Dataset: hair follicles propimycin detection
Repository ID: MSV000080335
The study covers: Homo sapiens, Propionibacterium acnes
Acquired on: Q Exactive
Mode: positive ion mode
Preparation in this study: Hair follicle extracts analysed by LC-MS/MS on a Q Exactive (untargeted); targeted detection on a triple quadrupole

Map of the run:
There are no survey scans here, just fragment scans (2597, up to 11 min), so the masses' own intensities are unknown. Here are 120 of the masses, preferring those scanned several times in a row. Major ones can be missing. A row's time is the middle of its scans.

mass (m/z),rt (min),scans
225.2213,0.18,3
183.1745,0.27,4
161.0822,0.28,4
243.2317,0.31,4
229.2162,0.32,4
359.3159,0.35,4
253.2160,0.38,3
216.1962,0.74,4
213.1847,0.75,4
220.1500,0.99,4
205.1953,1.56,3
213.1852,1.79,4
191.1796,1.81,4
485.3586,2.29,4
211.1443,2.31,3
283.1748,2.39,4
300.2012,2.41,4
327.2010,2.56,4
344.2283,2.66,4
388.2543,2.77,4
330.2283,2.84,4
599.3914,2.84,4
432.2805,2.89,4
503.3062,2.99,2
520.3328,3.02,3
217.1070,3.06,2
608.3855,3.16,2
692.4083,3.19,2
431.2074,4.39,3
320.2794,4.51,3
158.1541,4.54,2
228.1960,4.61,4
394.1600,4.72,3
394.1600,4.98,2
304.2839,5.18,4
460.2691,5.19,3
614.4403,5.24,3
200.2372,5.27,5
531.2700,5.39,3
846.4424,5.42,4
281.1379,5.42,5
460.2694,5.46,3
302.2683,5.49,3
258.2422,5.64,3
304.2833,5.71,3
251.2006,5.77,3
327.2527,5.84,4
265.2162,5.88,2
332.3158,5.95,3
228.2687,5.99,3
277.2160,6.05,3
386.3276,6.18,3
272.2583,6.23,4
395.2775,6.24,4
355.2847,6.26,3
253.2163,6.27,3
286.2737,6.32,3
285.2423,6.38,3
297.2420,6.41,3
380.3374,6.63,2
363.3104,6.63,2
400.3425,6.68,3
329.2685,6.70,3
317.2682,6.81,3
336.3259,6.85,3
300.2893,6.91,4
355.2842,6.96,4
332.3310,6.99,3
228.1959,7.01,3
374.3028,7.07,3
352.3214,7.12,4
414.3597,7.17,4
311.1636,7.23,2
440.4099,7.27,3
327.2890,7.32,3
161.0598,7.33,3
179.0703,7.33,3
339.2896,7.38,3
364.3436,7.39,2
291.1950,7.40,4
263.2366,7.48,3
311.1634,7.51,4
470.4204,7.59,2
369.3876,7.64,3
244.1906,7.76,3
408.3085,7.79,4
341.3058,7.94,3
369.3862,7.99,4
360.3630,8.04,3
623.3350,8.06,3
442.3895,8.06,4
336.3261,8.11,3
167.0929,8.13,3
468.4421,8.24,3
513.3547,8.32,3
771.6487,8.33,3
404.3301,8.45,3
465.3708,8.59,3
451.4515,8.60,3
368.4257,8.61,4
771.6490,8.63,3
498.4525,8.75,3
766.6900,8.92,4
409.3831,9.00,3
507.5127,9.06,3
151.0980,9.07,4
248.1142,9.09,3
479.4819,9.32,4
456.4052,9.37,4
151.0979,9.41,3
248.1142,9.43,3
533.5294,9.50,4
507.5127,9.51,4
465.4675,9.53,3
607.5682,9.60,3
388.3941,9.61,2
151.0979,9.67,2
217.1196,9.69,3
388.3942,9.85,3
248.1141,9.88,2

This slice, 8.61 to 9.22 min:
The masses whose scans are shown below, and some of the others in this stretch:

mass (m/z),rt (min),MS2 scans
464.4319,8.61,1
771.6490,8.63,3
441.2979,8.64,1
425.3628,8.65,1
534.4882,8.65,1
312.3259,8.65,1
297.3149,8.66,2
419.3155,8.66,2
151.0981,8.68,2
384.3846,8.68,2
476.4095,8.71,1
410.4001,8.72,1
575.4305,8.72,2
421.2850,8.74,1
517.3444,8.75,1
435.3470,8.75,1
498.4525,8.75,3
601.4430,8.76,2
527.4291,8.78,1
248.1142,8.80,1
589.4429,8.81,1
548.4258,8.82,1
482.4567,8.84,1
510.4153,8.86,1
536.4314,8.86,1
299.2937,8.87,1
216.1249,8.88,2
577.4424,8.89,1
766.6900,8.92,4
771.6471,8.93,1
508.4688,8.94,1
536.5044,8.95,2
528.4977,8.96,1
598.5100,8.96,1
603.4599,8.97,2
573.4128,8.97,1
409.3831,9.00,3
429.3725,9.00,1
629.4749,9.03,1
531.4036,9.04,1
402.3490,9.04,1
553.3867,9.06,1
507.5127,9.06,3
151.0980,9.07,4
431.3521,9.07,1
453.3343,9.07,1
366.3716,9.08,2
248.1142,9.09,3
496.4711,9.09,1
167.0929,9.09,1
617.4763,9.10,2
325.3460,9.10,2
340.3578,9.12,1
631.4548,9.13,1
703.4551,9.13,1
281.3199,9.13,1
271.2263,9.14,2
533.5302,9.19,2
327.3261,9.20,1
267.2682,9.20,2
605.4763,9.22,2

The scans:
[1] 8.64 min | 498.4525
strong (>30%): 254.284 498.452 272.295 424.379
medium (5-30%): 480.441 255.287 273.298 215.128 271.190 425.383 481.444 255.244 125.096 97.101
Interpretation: Ion formula C30H60NO4+; adduct and structure open. Likely class: Fatty Acyls.
Peak formulas, by exact mass: 97.101 = C7H13+ | 125.096 = C8H13O+ | 215.128 = C11H19O4+ | 254.284 = C17H36N+ | 271.190 = C15H27O4+ | 272.295 = C17H38NO+ | 424.379 = C26H50NO3+ loss of C4H10O | 480.441 = C30H58NO3+ loss of H2O | 498.452 = C30H60NO4+ (precursor)

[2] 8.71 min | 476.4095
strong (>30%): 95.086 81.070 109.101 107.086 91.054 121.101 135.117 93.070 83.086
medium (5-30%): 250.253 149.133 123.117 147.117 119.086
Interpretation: Ion formula C30H54NO3+; adduct and structure open.
Peak formulas, by exact mass: 81.070 = C6H9+ | 83.086 = C6H11+ | 91.054 = C7H7+ | 93.070 = C7H9+ | 95.086 = C7H11+ | 107.086 = C8H11+ | 109.101 = C8H13+ | 119.086 = C9H11+ | 147.117 = C11H15+ | 149.133 = C11H17+ | 250.253 = C17H32N+

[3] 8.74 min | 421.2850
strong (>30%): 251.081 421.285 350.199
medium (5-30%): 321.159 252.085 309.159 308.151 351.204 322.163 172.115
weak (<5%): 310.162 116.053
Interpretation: Ion C27H37N2O2+, likely [M+H]+ of C27H36N2O2; structure open.
Peak formulas, by exact mass: 251.081 = C15H11N2O2+ | 308.151 = C19H20N2O2+• | 309.159 = C19H21N2O2+ | 321.159 = C20H21N2O2+ | 350.199 = C22H26N2O2+• | 421.285 = C27H37N2O2+ (precursor)
Candidates for C27H36N2O2 [M+H]+, with the chance of each: 1-(2-ethylhexylamino)-4-(pentylamino)anthracene-9,10-dione, CCCCCNc1ccc(NCC(CC)CCCC)c2c1C(=O)c1ccccc1C2=O, p=0.10 | CCCCCCCCNc1ccc(NCCCCC)c2c1C(=O)c1ccccc1C2=O (in silico), p=0.09 | CCCCC(CC)CNc1ccc(NCCC(C)C)c2c1C(=O)c1ccccc1C2=O, p=0.09 | other, p=0.72

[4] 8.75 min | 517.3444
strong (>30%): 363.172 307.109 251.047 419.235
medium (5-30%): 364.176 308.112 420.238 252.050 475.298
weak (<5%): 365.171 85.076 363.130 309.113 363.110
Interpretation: Ion C31H50O4P+, likely [M+H]+ of C31H49O4P; structure open.
Peak formulas, by exact mass: 251.047 = C12H12O4P+ | 307.109 = C16H20O4P+ | 363.172 = C20H28O4P+ | 419.235 = C24H36O4P+ loss of C7H14 | 475.298 = C28H44O4P+ loss of C3H6
Candidates for C31H49O4P [M+H]+, with the chance of each: CC(C)OP(=O)(Oc1ccc(C(C)(C)C)cc1C(C)(C)C)Oc1ccc(C(C)(C)C)cc1C(C)(C)C (in silico), p=0.14 | CCCOP(=O)(Oc1ccc(C(C)(C)C)cc1C(C)(C)C)Oc1ccc(C(C)(C)C)cc1C(C)(C)C (in silico), p=0.06 | other, p=0.80

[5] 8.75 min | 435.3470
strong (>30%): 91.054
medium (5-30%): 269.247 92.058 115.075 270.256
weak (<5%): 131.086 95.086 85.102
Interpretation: Ion C27H47O4+, likely [M+H]+ of C27H46O4; structure open.
Peak formulas, by exact mass: 91.054 = C7H7+ | 95.086 = C7H11+ | 115.075 = C6H11O2+ | 131.086 = C10H11+ | 269.247 = C17H33O2+

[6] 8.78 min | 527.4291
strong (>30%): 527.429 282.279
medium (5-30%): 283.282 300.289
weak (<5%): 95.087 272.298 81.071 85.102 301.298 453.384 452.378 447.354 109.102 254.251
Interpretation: Small ions: 95.087 C7H11+, 85.102 C6H13+, 81.071 C6H9+.

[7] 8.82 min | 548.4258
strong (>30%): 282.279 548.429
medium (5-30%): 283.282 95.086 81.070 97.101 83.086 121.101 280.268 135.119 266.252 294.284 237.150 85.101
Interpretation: Small ions: 97.101 C7H13+, 95.086 C7H11+, 85.101 C6H13+, 83.086 C6H11+, 81.070 C6H9+.

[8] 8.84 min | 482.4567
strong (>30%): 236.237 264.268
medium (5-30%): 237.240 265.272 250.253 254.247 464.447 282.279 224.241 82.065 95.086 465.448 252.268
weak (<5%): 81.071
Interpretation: Cer 30:1;O2, C30H59NO3, [M+H]+; ceramide by its class-specific fragments.
Peak formulas, by exact mass: 81.071 = C6H9+ | 82.065 = C5H8N+ | 95.086 = C7H11+ | 236.237 = C16H30N+ | 250.253 = C17H32N+ | 252.268 = C17H34N+ | 254.247 = C16H32NO+ | 264.268 = C18H34N+ | 282.279 = C18H36NO+ | 464.447 = C30H58NO2+ loss of H2O

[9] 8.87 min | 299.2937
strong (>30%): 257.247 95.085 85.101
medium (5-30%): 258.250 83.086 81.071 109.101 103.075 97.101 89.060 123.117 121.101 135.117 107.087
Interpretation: Ion formula C19H39O2+; adduct and structure open. Likely class: Fatty Acyls.
Peak formulas, by exact mass: 81.071 = C6H9+ | 83.086 = C6H11+ | 85.101 = C6H13+ | 95.085 = C7H11+ | 97.101 = C7H13+ | 103.075 = C5H11O2+ | 109.101 = C8H13+ | 257.247 = C16H33O2+ loss of C3H6
Candidates for C19H38O2 [M+H]+, with the chance of each: Methyl stearate, CCCCCCCCCCCCCCCCCC(=O)OC, p=0.25 | Isopropyl palmitate, CCCCCCCCCCCCCCCC(=O)OC(C)C, p=0.25 | Propyl palmitate, CCCCCCCCCCCCCCCC(=O)OCCC, p=0.12 | other, p=0.38

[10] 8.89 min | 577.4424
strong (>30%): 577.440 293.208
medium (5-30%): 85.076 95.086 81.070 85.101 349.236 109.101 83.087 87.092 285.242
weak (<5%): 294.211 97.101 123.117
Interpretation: Best ion formula, uncertain: C33H62NaO6+.
Peak formulas, by exact mass: 81.070 = C6H9+ | 83.087 = C6H11+ | 85.101 = C6H13+ | 95.086 = C7H11+ | 97.101 = C7H13+ | 109.101 = C8H13+ | 285.242 = C17H33O3+ | 293.208 = C16H30NaO3+ | 349.236 = C19H34NaO4+ | 577.440 = C33H62NaO6+ (precursor)

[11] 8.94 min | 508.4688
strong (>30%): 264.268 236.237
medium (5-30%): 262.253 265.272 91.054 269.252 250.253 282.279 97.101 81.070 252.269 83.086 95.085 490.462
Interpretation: Small ions: 97.101 C7H13+, 95.085 C7H11+, 91.054 C7H7+, 83.086 C6H11+, 81.070 C6H9+.

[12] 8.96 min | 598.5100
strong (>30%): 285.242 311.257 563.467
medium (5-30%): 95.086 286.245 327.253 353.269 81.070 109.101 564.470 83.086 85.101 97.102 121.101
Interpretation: Small ions: 109.101 C8H13+, 97.102 C7H13+, 95.086 C7H11+, 85.101 C6H13+, 83.086 C6H11+, 81.070 C6H9+.

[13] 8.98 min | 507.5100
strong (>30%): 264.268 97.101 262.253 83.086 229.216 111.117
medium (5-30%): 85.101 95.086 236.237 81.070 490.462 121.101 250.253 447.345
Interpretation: Small ions: 111.117 C8H15+, 97.101 C7H13+, 95.086 C7H11+, 85.101 C6H13+, 83.086 C6H11+, 81.070 C6H9+.

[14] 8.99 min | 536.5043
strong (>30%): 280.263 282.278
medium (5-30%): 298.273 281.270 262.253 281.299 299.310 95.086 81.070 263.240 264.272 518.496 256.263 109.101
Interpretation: Ion formula C34H66NO3+; adduct and structure open.
Peak formulas, by exact mass: 81.070 = C6H9+ | 95.086 = C7H11+ | 109.101 = C8H13+ | 256.263 = C16H34NO+ | 262.253 = C18H32N+ | 280.263 = C18H34NO+ | 282.278 = C18H36NO+ | 298.273 = C18H36NO2+ | 518.496 = C34H64NO2+ loss of H2O

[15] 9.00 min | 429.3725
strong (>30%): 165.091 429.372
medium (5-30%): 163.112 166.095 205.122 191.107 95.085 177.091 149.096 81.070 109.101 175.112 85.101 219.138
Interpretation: Ion formula C29H49O2+; adduct and structure open.
Peak formulas, by exact mass: 81.070 = C6H9+ | 85.101 = C6H13+ | 95.085 = C7H11+ | 109.101 = C8H13+ | 149.096 = C10H13O+ | 163.112 = C11H15O+ | 165.091 = C10H13O2+ | 175.112 = C12H15O+ | 177.091 = C11H13O2+ | 191.107 = C12H15O2+ | 205.122 = C13H17O2+ | 219.138 = C14H19O2+ | 429.372 = C29H49O2+ (precursor)

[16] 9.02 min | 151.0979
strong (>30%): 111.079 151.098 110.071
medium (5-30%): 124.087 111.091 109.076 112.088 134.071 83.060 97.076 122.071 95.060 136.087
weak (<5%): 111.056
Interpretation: Ion formula C7H11N4+; adduct and structure open.
Peak formulas, by exact mass: 83.060 = C4H7N2+ loss of C3H4N2 | 95.060 = C5H7N2+ loss of C2H4N2 | 97.076 = C5H9N2+ loss of C2H2N2 | 109.076 = C6H9N2+ loss of CH2N2 | 110.071 = C5H8N3+ loss of C2H3N | 111.091 = C6H11N2+ loss of CN2 | 112.088 = C5H10N3+ loss of C2HN | 122.071 = C6H8N3+ loss of CH3N | 124.087 = C6H10N3+ loss of HCN | 134.071 = C7H8N3+ loss of NH3 | 151.098 = C7H11N4+ (precursor)

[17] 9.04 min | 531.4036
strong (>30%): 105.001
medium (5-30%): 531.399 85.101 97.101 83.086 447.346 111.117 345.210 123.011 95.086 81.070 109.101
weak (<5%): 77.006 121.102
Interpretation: Ion C30H59O5S+, likely [M+H]+ of C30H58O5S; structure open. Likely class: Carboxylic acids and derivatives.
Peak formulas, by exact mass: 77.006 = C2H5OS+ | 81.070 = C6H9+ | 83.086 = C6H11+ | 85.101 = C6H13+ | 95.086 = C7H11+ | 97.101 = C7H13+ | 105.001 = C3H5O2S+ | 109.101 = C8H13+ | 111.117 = C8H15+ | 123.011 = C3H7O3S+ | 345.210 = C18H33O4S+

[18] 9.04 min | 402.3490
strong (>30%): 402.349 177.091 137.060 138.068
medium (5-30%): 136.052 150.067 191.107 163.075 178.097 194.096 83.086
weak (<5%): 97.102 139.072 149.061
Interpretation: Small ions: 97.102 C7H13+, 83.086 C6H11+.

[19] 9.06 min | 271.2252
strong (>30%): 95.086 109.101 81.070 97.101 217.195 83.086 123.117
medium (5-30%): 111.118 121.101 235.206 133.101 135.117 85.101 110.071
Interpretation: Ion C16H31O3+, likely [M+H]+ of C16H30O3; structure open.
Peak formulas, by exact mass: 81.070 = C6H9+ | 83.086 = C6H11+ | 85.101 = C6H13+ | 95.086 = C7H11+ | 97.101 = C7H13+ | 109.101 = C8H13+ | 133.101 = C10H13+ | 217.195 = C16H25+ loss of 3 H2O | 235.206 = C16H27O+ loss of 2 H2O

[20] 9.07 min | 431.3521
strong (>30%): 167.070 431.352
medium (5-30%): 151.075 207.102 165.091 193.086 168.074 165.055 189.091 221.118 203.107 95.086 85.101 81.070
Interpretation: Ion formula C28H47O3+; adduct and structure open.
Peak formulas, by exact mass: 81.070 = C6H9+ | 85.101 = C6H13+ | 95.086 = C7H11+ | 151.075 = C9H11O2+ | 165.055 = C9H9O3+ | 165.091 = C10H13O2+ | 167.070 = C9H11O3+ | 189.091 = C12H13O2+ | 193.086 = C11H13O3+ | 203.107 = C13H15O2+ | 207.102 = C12H15O3+ | 221.118 = C13H17O3+ | 431.352 = C28H47O3+ (precursor)

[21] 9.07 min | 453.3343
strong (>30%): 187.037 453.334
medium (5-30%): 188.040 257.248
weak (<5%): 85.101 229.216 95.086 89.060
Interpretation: Best ion formula, uncertain: C28H46NaO3+.
Peak formulas, by exact mass: 85.101 = C6H13+ | 187.037 = C9H8NaO3+ | 257.248 = C16H33O2+ | 453.334 = C28H46NaO3+ (precursor)
Candidates for C28H46O3 [M+Na]+, with the chance of each: Cc1cc(O)c(C=O)c2c1OC(C)(CCCC(C)CCCC(C)CCCC(C)C)CC2, p=0.18 | CC1=C(C)C2=C(CCC(C)(CCCC(C)CCCC(C)CCCC(C)C)O2)C(=O)C1=O, p=0.10 | Cc1c(O)cc2c(c1C=O)OC(C)(CCCC(C)CCCC(C)CCCC(C)C)CC2, p=0.07 | CC(=CCC1=C(O)C(C)=C(C)C(=O)C1=O)CCCC(C)CCCC(C)CCCC(C)C, p=0.06 | CC(=O)c1c(O)ccc2c1OC(C)(CCCC(C)CCCC(C)CCCC(C)C)CC2, p=0.05 | other, p=0.54

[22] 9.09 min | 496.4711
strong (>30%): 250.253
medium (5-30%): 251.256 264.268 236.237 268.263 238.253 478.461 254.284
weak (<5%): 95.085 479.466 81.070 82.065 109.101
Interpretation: Ion C31H62NO3+, likely [M+H]+ of C31H61NO3; structure open. Likely class: Sphingolipids.
Peak formulas, by exact mass: 95.085 = C7H11+ | 236.237 = C16H30N+ | 238.253 = C16H32N+ | 250.253 = C17H32N+ | 254.284 = C17H36N+ | 264.268 = C18H34N+ | 268.263 = C17H34NO+ | 478.461 = C31H60NO2+ loss of H2O

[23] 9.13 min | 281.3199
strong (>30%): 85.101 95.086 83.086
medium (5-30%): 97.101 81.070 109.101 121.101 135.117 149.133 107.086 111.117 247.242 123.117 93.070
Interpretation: Formula candidates: C20H41+, score 0.55. If right, neutral C20H40, [M+H]+. Under C20H41+: peaks explained: 111.117 C8H15+, 97.101 C7H13+, 85.101 C6H13+, 83.086 C6H11+.

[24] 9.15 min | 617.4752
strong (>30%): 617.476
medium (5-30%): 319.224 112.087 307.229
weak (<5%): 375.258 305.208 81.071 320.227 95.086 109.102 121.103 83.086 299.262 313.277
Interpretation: Best ion formula, uncertain: C36H66NaO6+.
Peak formulas, by exact mass: 81.071 = C6H9+ | 83.086 = C6H11+ | 95.086 = C7H11+ | 305.208 = C17H30NaO3+ | 319.224 = C18H32NaO3+ | 617.476 = C36H66NaO6+ (precursor)

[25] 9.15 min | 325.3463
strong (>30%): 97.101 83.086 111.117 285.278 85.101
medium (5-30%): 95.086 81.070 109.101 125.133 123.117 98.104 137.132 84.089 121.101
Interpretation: Tentatively the lipid FOH 22:1 (C22H44O, [M+H]+).
Peak formulas, by exact mass: 81.070 = C6H9+ | 83.086 = C6H11+ | 85.101 = C6H13+ | 95.086 = C7H11+ | 97.101 = C7H13+ | 109.101 = C8H13+ | 111.117 = C8H15+ | 125.133 = C9H17+ | 137.132 = C10H17+

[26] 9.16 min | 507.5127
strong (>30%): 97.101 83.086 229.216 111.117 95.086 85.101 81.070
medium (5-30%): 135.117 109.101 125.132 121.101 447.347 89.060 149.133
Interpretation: Best ion formula, uncertain: C34H67O2+. This scan alone may not settle the call.
Peak formulas, by exact mass: 81.070 = C6H9+ | 83.086 = C6H11+ | 85.101 = C6H13+ | 95.086 = C7H11+ | 97.101 = C7H13+ | 109.101 = C8H13+ | 111.117 = C8H15+ | 125.132 = C9H17+ | 149.133 = C11H17+ | 229.216 = C14H29O2+

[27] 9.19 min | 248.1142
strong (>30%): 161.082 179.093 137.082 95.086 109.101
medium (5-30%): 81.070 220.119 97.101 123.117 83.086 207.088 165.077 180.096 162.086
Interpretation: Best ion formula, uncertain: C11H14N5O2+.
Peak formulas, by exact mass: 81.070 = C6H9+ | 83.086 = C6H11+ | 95.086 = C7H11+ | 109.101 = C8H13+ | 137.082 = C6H9N4+ | 161.082 = C8H9N4+ loss of C3H5NO2 | 165.077 = C7H9N4O+ loss of C4H5NO | 179.093 = C8H11N4O+ loss of C3H3NO | 207.088 = C9H11N4O2+ loss of C2H3N | 220.119 = C10H14N5O+ loss of CO

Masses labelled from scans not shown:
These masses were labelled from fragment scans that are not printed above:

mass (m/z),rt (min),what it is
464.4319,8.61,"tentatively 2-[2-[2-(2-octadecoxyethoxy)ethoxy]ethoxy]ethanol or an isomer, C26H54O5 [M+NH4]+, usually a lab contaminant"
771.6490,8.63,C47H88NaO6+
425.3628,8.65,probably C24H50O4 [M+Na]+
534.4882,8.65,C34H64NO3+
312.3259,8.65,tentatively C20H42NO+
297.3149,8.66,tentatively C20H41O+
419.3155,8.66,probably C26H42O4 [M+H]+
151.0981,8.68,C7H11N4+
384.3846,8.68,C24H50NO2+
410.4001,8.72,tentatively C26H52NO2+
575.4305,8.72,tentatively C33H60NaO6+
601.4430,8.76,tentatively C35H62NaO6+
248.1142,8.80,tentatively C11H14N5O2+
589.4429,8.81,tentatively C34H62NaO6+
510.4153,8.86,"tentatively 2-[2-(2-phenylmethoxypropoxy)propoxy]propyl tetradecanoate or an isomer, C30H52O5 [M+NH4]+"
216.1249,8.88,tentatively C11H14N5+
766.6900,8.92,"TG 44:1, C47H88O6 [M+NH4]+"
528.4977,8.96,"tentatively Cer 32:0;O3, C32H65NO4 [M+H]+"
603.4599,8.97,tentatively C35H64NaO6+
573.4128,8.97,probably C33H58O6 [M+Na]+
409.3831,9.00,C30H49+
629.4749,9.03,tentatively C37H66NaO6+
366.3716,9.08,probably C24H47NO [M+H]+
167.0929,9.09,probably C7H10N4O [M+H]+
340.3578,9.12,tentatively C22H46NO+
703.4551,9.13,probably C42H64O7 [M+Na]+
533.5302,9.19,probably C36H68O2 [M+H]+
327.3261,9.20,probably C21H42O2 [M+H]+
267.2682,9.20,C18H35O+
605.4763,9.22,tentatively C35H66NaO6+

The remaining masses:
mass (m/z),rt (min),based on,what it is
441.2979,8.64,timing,probably [M+Na]+ of the molecule that gives 419.3155 (C26H42O4)
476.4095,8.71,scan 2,C30H54NO3+
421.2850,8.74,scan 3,probably C27H36N2O2 [M+H]+
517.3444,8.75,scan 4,probably C31H49O4P [M+H]+
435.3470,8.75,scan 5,probably C27H46O4 [M+H]+
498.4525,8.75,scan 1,C30H60NO4+
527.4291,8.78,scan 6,not assigned
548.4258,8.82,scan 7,not assigned
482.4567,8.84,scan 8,"Cer 30:1;O2, C30H59NO3 [M+H]+"
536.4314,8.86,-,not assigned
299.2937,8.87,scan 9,C19H39O2+
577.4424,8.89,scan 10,tentatively C33H62NaO6+
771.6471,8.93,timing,probably [M+Na]+ of the molecule that gives 766.6900 (TG 44:1)
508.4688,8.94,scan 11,not assigned
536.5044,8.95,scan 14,C34H66NO3+
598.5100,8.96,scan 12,not assigned
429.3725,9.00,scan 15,C29H49O2+
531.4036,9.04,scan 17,probably C30H58O5S [M+H]+
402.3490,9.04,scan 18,not assigned
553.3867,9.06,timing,probably [M+Na]+ of the molecule that gives 531.4036 (C30H58O5S)
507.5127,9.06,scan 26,tentatively C34H67O2+
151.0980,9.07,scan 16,C7H11N4+
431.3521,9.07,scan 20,C28H47O3+
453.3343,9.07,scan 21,tentatively C28H46NaO3+
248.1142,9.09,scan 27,tentatively C11H14N5O2+
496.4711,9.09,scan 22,probably C31H61NO3 [M+H]+
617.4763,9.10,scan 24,tentatively C36H66NaO6+
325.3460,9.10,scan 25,"tentatively FOH 22:1, C22H44O [M+H]+"
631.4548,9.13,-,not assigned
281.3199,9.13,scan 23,not assigned
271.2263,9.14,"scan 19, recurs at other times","probably C16H30O3 [M+H]+ (perhaps background, or a peak's tail)"

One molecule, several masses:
- At 8.66 min, 2 masses probably come from one molecule, C26H42O4: 419.3155 [M+H]+ and 441.2979 [M+Na]+.
- At 8.92 min, 2 masses probably come from one molecule, TG 44:1 (C47H88O6): 766.6900 [M+NH4]+ and 771.6471 [M+Na]+.
- At 9.04 min, 2 masses probably come from one molecule, C30H58O5S: 531.4036 [M+H]+ and 553.3867 [M+Na]+.